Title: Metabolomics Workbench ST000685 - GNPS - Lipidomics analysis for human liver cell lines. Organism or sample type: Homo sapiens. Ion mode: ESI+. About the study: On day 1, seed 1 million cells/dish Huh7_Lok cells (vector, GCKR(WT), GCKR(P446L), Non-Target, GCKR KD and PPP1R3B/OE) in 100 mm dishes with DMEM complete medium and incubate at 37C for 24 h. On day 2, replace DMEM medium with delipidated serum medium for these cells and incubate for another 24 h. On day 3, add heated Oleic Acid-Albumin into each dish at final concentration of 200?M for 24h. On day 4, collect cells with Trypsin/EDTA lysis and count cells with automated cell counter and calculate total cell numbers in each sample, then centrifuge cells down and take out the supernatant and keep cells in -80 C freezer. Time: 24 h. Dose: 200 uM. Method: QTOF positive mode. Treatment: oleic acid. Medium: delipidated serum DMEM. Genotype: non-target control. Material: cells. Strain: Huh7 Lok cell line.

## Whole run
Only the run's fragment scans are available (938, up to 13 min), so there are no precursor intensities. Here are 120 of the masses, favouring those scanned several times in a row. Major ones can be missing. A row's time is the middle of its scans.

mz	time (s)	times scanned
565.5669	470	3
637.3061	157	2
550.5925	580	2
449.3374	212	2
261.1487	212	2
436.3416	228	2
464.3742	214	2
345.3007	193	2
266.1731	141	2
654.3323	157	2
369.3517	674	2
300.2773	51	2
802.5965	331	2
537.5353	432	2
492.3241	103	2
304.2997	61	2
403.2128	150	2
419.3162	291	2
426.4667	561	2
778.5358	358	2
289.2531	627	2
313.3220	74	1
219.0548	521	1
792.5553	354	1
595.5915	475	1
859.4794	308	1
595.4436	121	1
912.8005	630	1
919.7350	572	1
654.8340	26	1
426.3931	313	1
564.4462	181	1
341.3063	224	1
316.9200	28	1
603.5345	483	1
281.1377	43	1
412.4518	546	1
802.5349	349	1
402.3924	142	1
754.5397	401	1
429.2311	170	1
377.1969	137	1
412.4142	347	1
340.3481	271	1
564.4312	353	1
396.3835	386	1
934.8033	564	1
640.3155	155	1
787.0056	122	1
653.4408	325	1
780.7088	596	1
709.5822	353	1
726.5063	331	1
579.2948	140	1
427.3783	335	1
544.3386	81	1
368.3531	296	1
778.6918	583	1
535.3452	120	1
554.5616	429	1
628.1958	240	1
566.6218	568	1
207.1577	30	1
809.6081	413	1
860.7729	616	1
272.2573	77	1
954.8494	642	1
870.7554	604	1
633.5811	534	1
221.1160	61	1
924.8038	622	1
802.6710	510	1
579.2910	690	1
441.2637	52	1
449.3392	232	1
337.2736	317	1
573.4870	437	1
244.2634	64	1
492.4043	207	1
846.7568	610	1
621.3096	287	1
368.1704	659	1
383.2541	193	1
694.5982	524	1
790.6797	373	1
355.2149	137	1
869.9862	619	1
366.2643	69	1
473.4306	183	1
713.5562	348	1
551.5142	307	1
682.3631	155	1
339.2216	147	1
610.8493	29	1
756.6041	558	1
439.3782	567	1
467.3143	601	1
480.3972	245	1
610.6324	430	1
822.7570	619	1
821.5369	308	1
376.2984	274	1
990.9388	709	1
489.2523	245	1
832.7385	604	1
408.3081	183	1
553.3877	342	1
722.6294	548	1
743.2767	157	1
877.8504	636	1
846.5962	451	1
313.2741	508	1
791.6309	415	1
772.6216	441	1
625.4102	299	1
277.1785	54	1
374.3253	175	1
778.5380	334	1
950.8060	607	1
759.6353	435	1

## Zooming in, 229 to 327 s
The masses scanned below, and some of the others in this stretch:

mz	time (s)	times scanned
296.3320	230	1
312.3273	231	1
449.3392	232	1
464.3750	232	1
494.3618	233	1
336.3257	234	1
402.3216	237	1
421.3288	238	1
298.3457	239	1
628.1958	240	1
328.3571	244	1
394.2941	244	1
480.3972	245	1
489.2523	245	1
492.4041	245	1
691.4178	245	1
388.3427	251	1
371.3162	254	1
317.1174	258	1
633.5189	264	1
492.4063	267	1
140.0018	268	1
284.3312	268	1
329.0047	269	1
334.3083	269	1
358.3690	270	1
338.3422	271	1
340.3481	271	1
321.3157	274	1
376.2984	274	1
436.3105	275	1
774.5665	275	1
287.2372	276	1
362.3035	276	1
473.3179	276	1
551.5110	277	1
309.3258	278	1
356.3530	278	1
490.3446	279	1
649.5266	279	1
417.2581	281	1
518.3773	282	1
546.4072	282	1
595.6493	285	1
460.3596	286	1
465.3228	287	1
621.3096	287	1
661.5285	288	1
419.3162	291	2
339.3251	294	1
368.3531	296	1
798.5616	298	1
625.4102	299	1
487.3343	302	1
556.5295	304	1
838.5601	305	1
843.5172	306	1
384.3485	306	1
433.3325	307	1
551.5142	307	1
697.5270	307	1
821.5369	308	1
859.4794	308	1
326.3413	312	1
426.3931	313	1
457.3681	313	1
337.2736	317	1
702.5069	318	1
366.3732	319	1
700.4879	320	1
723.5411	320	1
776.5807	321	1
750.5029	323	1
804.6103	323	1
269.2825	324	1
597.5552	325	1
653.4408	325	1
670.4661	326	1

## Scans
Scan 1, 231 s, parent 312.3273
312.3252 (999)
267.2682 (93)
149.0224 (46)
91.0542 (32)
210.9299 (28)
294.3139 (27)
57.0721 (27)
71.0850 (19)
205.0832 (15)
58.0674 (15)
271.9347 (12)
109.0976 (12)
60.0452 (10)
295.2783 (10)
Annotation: Tentative composition C20H42NO+. This scan alone may not settle the call.

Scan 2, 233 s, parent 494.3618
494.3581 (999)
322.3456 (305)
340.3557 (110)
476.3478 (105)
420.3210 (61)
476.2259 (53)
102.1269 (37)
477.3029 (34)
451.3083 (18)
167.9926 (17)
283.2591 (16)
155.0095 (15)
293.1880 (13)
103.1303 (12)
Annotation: [M+H]+ of C25H52NO6P. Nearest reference: LPE O-20:1; the fit is partial. Double-bond position and branching are not determined.
Assigned peaks:
  155.0095: C3H8O5P+
  322.3456: C22H44N+
  476.3478: C25H51NO5P+ (loss of H2O)
  494.3581: C25H53NO6P+ precursor

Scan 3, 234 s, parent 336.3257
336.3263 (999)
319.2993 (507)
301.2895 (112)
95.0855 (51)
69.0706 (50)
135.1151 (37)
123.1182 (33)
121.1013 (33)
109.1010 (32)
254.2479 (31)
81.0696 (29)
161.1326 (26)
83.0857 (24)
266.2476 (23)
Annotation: Ion formula C22H42NO+; adduct and structure open.
Assigned peaks:
  69.0706: C5H9+
  81.0696: C6H9+
  83.0857: C6H11+
  95.0855: C7H11+
  109.1010: C8H13+
  121.1013: C9H13+
  161.1326: C12H17+
  254.2479: C16H32NO+ (loss of C6H10)
  266.2476: C17H32NO+ (loss of C5H10)
  301.2895: C22H37+ (loss of H2O + NH3)
  319.2993: C22H39O+ (loss of NH3)
  336.3263: C22H42NO+ precursor

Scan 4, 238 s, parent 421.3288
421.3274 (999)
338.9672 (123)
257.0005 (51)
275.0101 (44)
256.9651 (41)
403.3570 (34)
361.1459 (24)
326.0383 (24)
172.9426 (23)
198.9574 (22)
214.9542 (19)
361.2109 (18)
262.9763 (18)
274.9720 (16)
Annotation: No confident match or formula.

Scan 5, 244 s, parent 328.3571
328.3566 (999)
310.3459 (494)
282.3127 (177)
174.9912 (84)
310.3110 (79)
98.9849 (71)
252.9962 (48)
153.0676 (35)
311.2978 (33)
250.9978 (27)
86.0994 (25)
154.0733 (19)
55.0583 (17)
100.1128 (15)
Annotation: C21H46NO+; most likely C21H45NO as [M+H]+. No structure assigned.
Assigned peaks:
  282.3127: C19H40N+ (loss of C2H6O)
  310.3459: C21H44N+ (loss of H2O)
  328.3566: C21H46NO+ precursor

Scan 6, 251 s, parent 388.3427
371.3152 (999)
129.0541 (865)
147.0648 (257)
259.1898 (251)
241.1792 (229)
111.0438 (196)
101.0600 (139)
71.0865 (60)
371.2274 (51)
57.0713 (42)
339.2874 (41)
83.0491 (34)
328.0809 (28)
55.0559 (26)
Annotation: Ion formula C22H46NO4+; adduct and structure open.
Assigned peaks:
  101.0600: C5H9O2+
  111.0438: C6H7O2+
  129.0541: C6H9O3+
  147.0648: C6H11O4+
  259.1898: C14H27O4+
  339.2874: C21H39O3+
  371.3152: C22H43O4+ (loss of NH3)

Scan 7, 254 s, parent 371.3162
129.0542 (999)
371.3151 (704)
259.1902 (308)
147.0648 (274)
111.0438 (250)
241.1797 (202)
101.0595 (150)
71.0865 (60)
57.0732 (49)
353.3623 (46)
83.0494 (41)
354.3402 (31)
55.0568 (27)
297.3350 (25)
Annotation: Ion formula C22H43O4+; adduct and structure open.
Assigned peaks:
  83.0494: C5H7O+
  101.0595: C5H9O2+
  111.0438: C6H7O2+
  129.0542: C6H9O3+
  147.0648: C6H11O4+
  241.1797: C14H25O3+
  259.1902: C14H27O4+
  371.3151: C22H43O4+ precursor

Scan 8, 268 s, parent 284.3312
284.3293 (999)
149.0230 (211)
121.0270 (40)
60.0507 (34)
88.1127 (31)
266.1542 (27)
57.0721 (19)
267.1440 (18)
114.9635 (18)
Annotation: Tentative composition C19H42N+.

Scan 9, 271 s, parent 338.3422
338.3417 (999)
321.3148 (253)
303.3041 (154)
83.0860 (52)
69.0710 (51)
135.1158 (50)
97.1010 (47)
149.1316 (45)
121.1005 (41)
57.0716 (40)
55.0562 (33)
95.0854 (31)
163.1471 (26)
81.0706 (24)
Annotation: [M+H]+ of FA 22:1 amide, C22H43NO; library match, given at the level the spectrum supports.
Assigned peaks:
  81.0706: C6H9+
  83.0860: C6H11+
  95.0854: C7H11+
  97.1010: C7H13+
  121.1005: C9H13+
  135.1158: C10H15+
  149.1316: C11H17+
  163.1471: C12H19+
  303.3041: C22H39+ (loss of H2O + NH3)
  321.3148: C22H41O+ (loss of NH3)
  338.3417: C22H44NO+ precursor

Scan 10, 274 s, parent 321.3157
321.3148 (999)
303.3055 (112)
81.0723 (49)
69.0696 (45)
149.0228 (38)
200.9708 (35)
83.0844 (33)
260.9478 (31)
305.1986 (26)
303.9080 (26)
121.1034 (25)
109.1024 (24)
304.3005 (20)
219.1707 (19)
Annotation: Appears at about the same time as scan 9, and together they fit one molecule, C22H43NO, as [M+H]+ there and [M+H-NH3]+ here. The ion is then C22H41O+.

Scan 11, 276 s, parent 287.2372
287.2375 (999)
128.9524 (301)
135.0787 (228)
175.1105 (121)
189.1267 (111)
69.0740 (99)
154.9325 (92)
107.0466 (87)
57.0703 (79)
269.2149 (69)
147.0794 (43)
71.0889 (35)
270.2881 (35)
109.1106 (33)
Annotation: Tentative composition C20H31O+.

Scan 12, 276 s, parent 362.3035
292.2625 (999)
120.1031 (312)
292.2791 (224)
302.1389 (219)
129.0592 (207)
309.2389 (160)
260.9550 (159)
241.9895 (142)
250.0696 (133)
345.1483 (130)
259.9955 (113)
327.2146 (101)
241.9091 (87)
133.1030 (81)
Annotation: Tentative composition C21H41NNaO2+. This ion alone may not settle the call.

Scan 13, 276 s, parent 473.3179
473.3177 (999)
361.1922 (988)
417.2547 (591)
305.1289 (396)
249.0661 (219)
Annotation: C29H46O3P+; most likely C29H45O3P as [M+H]+. No structure assigned.
Chance of each structure for C29H45O3P [M+H]+:
  CC(C)(C)c1ccc(OP(C)(=O)Oc2ccc(C(C)(C)C)cc2C(C)(C)C)c(C(C)(C)C)c1: 0.25
  bis(2,4-ditert-butylphenyl) methyl phosphite, COP(Oc1ccc(C(C)(C)C)cc1C(C)(C)C)Oc1ccc(C(C)(C)C)cc1C(C)(C)C: 0.14
  Cc1cc(C(C)(C)C)c(OP(O)Oc2ccc(C(C)(C)C)cc2C(C)(C)C)c(C(C)(C)C)c1: 0.11
  something else: 0.50
Assigned peaks:
  249.0661: C13H14O3P+
  305.1289: C17H22O3P+
  361.1922: C21H30O3P+
  417.2547: C25H38O3P+ (loss of C4H8)
  473.3177: C29H46O3P+ precursor

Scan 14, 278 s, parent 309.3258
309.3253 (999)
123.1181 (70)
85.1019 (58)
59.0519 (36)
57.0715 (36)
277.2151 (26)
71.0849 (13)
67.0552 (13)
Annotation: Fragments with one fitting formula: 85.1019 C6H13+, 71.0849 C5H11+.

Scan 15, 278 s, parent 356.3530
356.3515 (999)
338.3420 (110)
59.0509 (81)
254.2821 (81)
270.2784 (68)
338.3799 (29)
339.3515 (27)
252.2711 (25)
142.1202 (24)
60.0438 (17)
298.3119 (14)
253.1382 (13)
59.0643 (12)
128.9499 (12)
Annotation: Ion formula C22H46NO2+; adduct and structure open. This scan alone may not settle the call.
Assigned peaks:
  60.0438: C2H6NO+
  254.2821: C17H36N+
  270.2784: C17H36NO+ (loss of C5H10O)
  338.3420: C22H44NO+ (loss of H2O)
  356.3515: C22H46NO2+ precursor

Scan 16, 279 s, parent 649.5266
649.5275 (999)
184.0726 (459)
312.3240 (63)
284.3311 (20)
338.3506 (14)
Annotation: Fragments are those of a sphingomyelin. Mass fits SM 30:0;O2, C35H73N2O6P, as [M+H]+. Only the total of carbons and double bonds is known.
Assigned peaks:
  184.0726: C5H15NO4P+
  284.3311: C19H42N+
  312.3240: C20H42NO+
  649.5275: C35H74N2O6P+ precursor

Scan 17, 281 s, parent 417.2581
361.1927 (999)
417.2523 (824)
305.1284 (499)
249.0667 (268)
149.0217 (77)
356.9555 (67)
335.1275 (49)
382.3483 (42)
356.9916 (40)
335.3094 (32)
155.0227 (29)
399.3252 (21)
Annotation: C25H38O3P+; most likely C25H37O3P as [M+H]+. No structure assigned. Likely class: Benzene and substituted derivatives.
Chance of each structure for C25H37O3P [M+H]+:
  CC(C)(C)c1ccc(OP(C)(=O)Oc2ccc(C(C)(C)C)cc2C(C)(C)C)cc1 (in silico): 0.08
  Cc1ccc(OP(O)Oc2ccc(C(C)(C)C)cc2C(C)(C)C)c(C(C)(C)C)c1: 0.05
  Cc1cc(C(C)(C)C)ccc1OP(O)Oc1ccc(C(C)(C)C)cc1C(C)(C)C: 0.04
  something else: 0.83
Assigned peaks:
  249.0667: C13H14O3P+
  305.1284: C17H22O3P+
  361.1927: C21H30O3P+ (loss of C4H8)
  417.2523: C25H38O3P+ precursor

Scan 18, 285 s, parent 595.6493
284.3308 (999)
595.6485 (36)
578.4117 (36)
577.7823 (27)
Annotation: Ranked ion formulas (unconfirmed): C39H83N2O+ 0.20.

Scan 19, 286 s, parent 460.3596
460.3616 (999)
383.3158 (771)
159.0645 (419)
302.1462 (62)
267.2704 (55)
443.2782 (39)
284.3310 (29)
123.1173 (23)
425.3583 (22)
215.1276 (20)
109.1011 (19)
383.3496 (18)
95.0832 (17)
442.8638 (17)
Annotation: Tentative composition C25H50NO6+.
Assigned peaks:
  159.0645: C7H11O4+
  383.3158: C23H43O4+ (loss of C2H7NO2)
  460.3616: C25H50NO6+ precursor

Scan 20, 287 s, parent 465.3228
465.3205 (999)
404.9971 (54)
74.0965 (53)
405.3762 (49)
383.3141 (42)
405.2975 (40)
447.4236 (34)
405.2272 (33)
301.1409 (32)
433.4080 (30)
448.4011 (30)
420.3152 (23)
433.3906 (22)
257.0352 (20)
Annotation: Neutral losses: C2H4O2 to 405.2975. Fragments with one fitting formula: 74.0965 C4H12N+.

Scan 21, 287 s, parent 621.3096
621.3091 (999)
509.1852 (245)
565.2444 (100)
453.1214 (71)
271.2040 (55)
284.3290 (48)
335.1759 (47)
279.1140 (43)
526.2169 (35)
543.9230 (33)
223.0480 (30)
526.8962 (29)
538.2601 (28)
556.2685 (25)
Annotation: C33H51O7P2+; most likely C33H50O7P2 as [M+H]+. No structure assigned.
Assigned peaks:
  223.0480: C4H17O6P2+
  271.2040: C19H27O+
  453.1214: C21H27O7P2+
  509.1852: C25H35O7P2+
  538.2601: C28H44O6P2+•
  556.2685: C28H46O7P2+•
  565.2444: C29H43O7P2+ (loss of C4H8)
  621.3091: C33H51O7P2+ precursor

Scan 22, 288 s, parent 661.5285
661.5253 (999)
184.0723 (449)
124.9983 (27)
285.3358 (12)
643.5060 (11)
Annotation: SM 31:1;O2, C36H73N2O6P, [M+H]+; sphingomyelin by its class-specific fragments. Only the total of carbons and double bonds is known.
Assigned peaks:
  184.0723: C5H15NO4P+
  661.5253: C36H74N2O6P+ precursor

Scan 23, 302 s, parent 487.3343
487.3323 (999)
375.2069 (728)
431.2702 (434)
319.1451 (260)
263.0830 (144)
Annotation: C30H48O3P+; most likely C30H47O3P as [M+H]+. No structure assigned.
Chance of each structure for C30H47O3P [M+H]+:
  CCP(=O)(Oc1ccc(C(C)(C)C)cc1C(C)(C)C)Oc1ccc(C(C)(C)C)cc1C(C)(C)C (in silico): 0.08
  bis(2,4-ditert-butyl-6-methylphenyl) hydrogen phosphite, Cc1cc(C(C)(C)C)cc(C(C)(C)C)c1OP(O)Oc1c(C)cc(C(C)(C)C)cc1C(C)(C)C: 0.06
  bis(2,4-ditert-butylphenyl) ethyl phosphite, CCOP(Oc1ccc(C(C)(C)C)cc1C(C)(C)C)Oc1ccc(C(C)(C)C)cc1C(C)(C)C: 0.04
  bis(2,6-ditert-butyl-4-methylphenyl) hydrogen phosphite, Cc1cc(C(C)(C)C)c(OP(O)Oc2c(C(C)(C)C)cc(C)cc2C(C)(C)C)c(C(C)(C)C)c1: 0.04
  something else: 0.78
Assigned peaks:
  319.1451: C18H24O3P+
  375.2069: C22H32O3P+
  431.2702: C26H40O3P+ (loss of C4H8)
  487.3323: C30H48O3P+ precursor

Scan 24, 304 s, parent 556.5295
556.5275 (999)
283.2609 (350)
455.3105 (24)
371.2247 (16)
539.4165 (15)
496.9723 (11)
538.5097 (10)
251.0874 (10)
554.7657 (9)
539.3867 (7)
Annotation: Ranked ion formulas (unconfirmed): C34H70NO4+ 0.62.

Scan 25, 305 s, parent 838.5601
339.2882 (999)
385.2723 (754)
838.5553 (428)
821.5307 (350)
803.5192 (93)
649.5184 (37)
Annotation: Tentative composition C46H81NO10P+.
Assigned peaks:
  339.2882: C21H39O3+
  803.5192: C46H76O9P+ (loss of H2O + NH3)
  821.5307: C46H78O10P+ (loss of NH3)
  838.5553: C46H81NO10P+ precursor

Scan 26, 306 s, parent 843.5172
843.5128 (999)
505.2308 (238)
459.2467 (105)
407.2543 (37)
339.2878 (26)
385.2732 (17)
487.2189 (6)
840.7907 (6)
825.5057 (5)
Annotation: C46H77NaO10P+; most likely C46H77O10P as [M+Na]+. No structure assigned. Likely class: Glycerophospholipids.
Assigned peaks:
  385.2732: C25H37O3+
  843.5128: C46H77NaO10P+ precursor

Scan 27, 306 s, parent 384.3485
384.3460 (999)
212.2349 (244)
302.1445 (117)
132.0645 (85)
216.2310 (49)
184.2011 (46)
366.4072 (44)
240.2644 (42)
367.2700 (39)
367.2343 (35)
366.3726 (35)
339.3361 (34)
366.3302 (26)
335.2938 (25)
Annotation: Tentative composition C23H46NO3+.

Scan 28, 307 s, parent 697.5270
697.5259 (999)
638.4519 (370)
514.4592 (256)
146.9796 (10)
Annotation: [M+Na]+ of SM 32:1;O2, C37H75N2O6P.
Assigned peaks:
  638.4519: C34H66NNaO6P+ (loss of C3H9N)
  697.5259: C37H75N2NaO6P+ precursor

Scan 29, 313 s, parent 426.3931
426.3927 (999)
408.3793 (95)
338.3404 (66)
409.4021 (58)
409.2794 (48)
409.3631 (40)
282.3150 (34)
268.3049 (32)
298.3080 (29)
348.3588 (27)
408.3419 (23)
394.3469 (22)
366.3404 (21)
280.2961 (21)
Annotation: Tentative composition C26H52NO3+.

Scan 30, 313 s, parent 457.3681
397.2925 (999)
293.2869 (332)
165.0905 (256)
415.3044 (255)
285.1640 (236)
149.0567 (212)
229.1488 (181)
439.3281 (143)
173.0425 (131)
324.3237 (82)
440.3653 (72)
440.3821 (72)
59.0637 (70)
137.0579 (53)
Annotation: Tentative composition C30H49O3+.

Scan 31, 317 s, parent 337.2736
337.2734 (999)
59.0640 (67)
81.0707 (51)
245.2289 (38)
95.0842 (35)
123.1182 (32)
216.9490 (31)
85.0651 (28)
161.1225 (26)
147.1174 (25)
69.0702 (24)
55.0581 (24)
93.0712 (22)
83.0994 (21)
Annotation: Ion formula C21H37O3+; adduct and structure open.

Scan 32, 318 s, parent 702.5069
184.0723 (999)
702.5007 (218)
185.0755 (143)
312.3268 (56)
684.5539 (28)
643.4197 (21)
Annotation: PC 30:2, C38H72NO8P, [M+H]+; phosphatidylcholine by its class-specific fragments.
Assigned peaks:
  184.0723: C5H15NO4P+
  312.3268: C20H42NO+
  702.5007: C38H73NO8P+ precursor

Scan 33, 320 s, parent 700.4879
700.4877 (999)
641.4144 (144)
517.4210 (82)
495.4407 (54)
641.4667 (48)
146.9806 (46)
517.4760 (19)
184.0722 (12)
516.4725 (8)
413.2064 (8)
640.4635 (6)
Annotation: [M+Na]+ of C36H72NO8P. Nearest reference: PC 28:0; the fit is partial.
Assigned peaks:
  146.9806: C2H5NaO4P+
  413.2064: C19H35NaO6P+
  495.4407: C31H59O4+
  641.4144: C33H63NaO8P+ (loss of C3H9N)
  700.4877: C36H72NNaO8P+ precursor

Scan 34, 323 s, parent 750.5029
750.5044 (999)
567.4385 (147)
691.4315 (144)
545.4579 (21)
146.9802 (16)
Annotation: C40H74NNaO8P+; most likely C40H74NO8P as [M+Na]+. No structure assigned. Likely class: Glycerophospholipids.
Assigned peaks:
  146.9802: C2H5NaO4P+
  691.4315: C37H65NaO8P+ (loss of C3H9N)
  750.5044: C40H74NNaO8P+ precursor

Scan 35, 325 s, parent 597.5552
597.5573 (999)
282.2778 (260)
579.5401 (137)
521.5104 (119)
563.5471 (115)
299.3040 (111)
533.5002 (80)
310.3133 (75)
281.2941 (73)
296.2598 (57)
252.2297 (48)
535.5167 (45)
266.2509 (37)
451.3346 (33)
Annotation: Neutral losses: H2O to 579.5401.

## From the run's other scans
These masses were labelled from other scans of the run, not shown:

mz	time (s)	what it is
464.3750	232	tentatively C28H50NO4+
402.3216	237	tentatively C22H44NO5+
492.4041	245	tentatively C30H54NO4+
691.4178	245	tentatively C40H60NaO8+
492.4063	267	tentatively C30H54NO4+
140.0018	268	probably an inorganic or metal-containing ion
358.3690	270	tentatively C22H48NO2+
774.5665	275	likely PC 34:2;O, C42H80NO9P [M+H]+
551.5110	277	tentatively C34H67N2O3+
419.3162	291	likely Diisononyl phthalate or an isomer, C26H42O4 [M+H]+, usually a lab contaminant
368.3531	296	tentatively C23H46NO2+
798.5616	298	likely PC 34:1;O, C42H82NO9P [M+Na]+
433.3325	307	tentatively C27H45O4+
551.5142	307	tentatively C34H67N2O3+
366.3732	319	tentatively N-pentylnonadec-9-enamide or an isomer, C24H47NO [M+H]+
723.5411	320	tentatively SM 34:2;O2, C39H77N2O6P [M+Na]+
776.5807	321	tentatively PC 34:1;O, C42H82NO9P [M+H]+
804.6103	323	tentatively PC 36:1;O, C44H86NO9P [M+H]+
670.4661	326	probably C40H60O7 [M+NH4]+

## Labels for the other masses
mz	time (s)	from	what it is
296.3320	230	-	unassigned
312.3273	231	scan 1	tentatively C20H42NO+
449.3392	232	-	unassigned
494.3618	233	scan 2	tentatively LPE O-20:1 or an isomer, C25H52NO6P [M+H]+
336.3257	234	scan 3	C22H42NO+
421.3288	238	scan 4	unassigned
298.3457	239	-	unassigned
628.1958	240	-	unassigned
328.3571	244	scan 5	probably C21H45NO [M+H]+
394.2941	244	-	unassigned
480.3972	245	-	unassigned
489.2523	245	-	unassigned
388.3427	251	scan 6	C22H46NO4+
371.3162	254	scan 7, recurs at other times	C22H43O4+ (perhaps background, or a peak's tail)
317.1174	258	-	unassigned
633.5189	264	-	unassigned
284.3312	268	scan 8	tentatively C19H42N+
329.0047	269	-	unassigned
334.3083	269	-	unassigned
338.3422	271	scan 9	putatively FA 22:1 amide, C22H43NO [M+H]+, usually a lab contaminant
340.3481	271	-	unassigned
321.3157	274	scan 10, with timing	probably [M+H-NH3]+ of the molecule that gives 338.3422 (putatively FA 22:1 amide), usually a lab contaminant
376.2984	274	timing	probably [M+K]+ of the molecule that gives 338.3422 (putatively FA 22:1 amide), usually a lab contaminant
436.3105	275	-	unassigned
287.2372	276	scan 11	tentatively C20H31O+
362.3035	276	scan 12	tentatively C21H41NNaO2+
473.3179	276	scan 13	probably C29H45O3P [M+H]+
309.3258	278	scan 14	unassigned
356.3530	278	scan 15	probably C22H46NO2+
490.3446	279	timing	probably [M+NH4]+ of the molecule that gives 473.3179 (C29H45O3P)
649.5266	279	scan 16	SM 30:0;O2, C35H73N2O6P [M+H]+
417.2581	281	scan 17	probably C25H37O3P [M+H]+
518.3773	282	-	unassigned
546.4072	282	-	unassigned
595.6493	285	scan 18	unassigned
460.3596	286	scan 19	tentatively C25H50NO6+
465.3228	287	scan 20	unassigned
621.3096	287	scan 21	probably C33H50O7P2 [M+H]+
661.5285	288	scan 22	SM 31:1;O2, C36H73N2O6P [M+H]+
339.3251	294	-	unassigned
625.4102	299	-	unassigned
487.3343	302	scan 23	probably C30H47O3P [M+H]+
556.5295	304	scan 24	unassigned
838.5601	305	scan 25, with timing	probably [M+NH4]+ of the molecule that gives 843.5172 (C46H77O10P)
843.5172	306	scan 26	probably C46H77O10P [M+Na]+
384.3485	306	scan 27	tentatively C23H46NO3+
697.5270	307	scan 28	SM 32:1;O2, C37H75N2O6P [M+Na]+
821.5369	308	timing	probably [M+H]+ of the molecule that gives 843.5172 (C46H77O10P)
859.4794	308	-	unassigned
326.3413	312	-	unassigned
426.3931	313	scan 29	tentatively C26H52NO3+
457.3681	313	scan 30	tentatively C30H49O3+
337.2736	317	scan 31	probably C21H37O3+
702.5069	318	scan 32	PC 30:2, C38H72NO8P [M+H]+
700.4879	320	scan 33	tentatively PC 28:0 or an isomer, C36H72NO8P [M+Na]+
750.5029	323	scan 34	probably C40H74NO8P [M+Na]+
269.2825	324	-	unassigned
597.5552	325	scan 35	unassigned
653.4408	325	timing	probably [M+H]+ of the molecule that gives 670.4661 (C40H60O7)

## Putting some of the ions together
- At 271 s, 3 masses probably come from one molecule, putatively FA 22:1 amide (C22H43NO), usually a lab contaminant: 338.3422 [M+H]+, 376.2984 [M+K]+ and 321.3157 [M+H-NH3]+.
- At 276 s, 2 masses probably come from one molecule, C29H45O3P: 473.3179 [M+H]+ and 490.3446 [M+NH4]+.
- At 306 s, 3 masses probably come from one molecule, C46H77O10P: 843.5172 [M+Na]+, 821.5369 [M+H]+ and 838.5601 [M+NH4]+.
- At 326 s, 2 masses probably come from one molecule, C40H60O7: 670.4661 [M+NH4]+ and 653.4408 [M+H]+.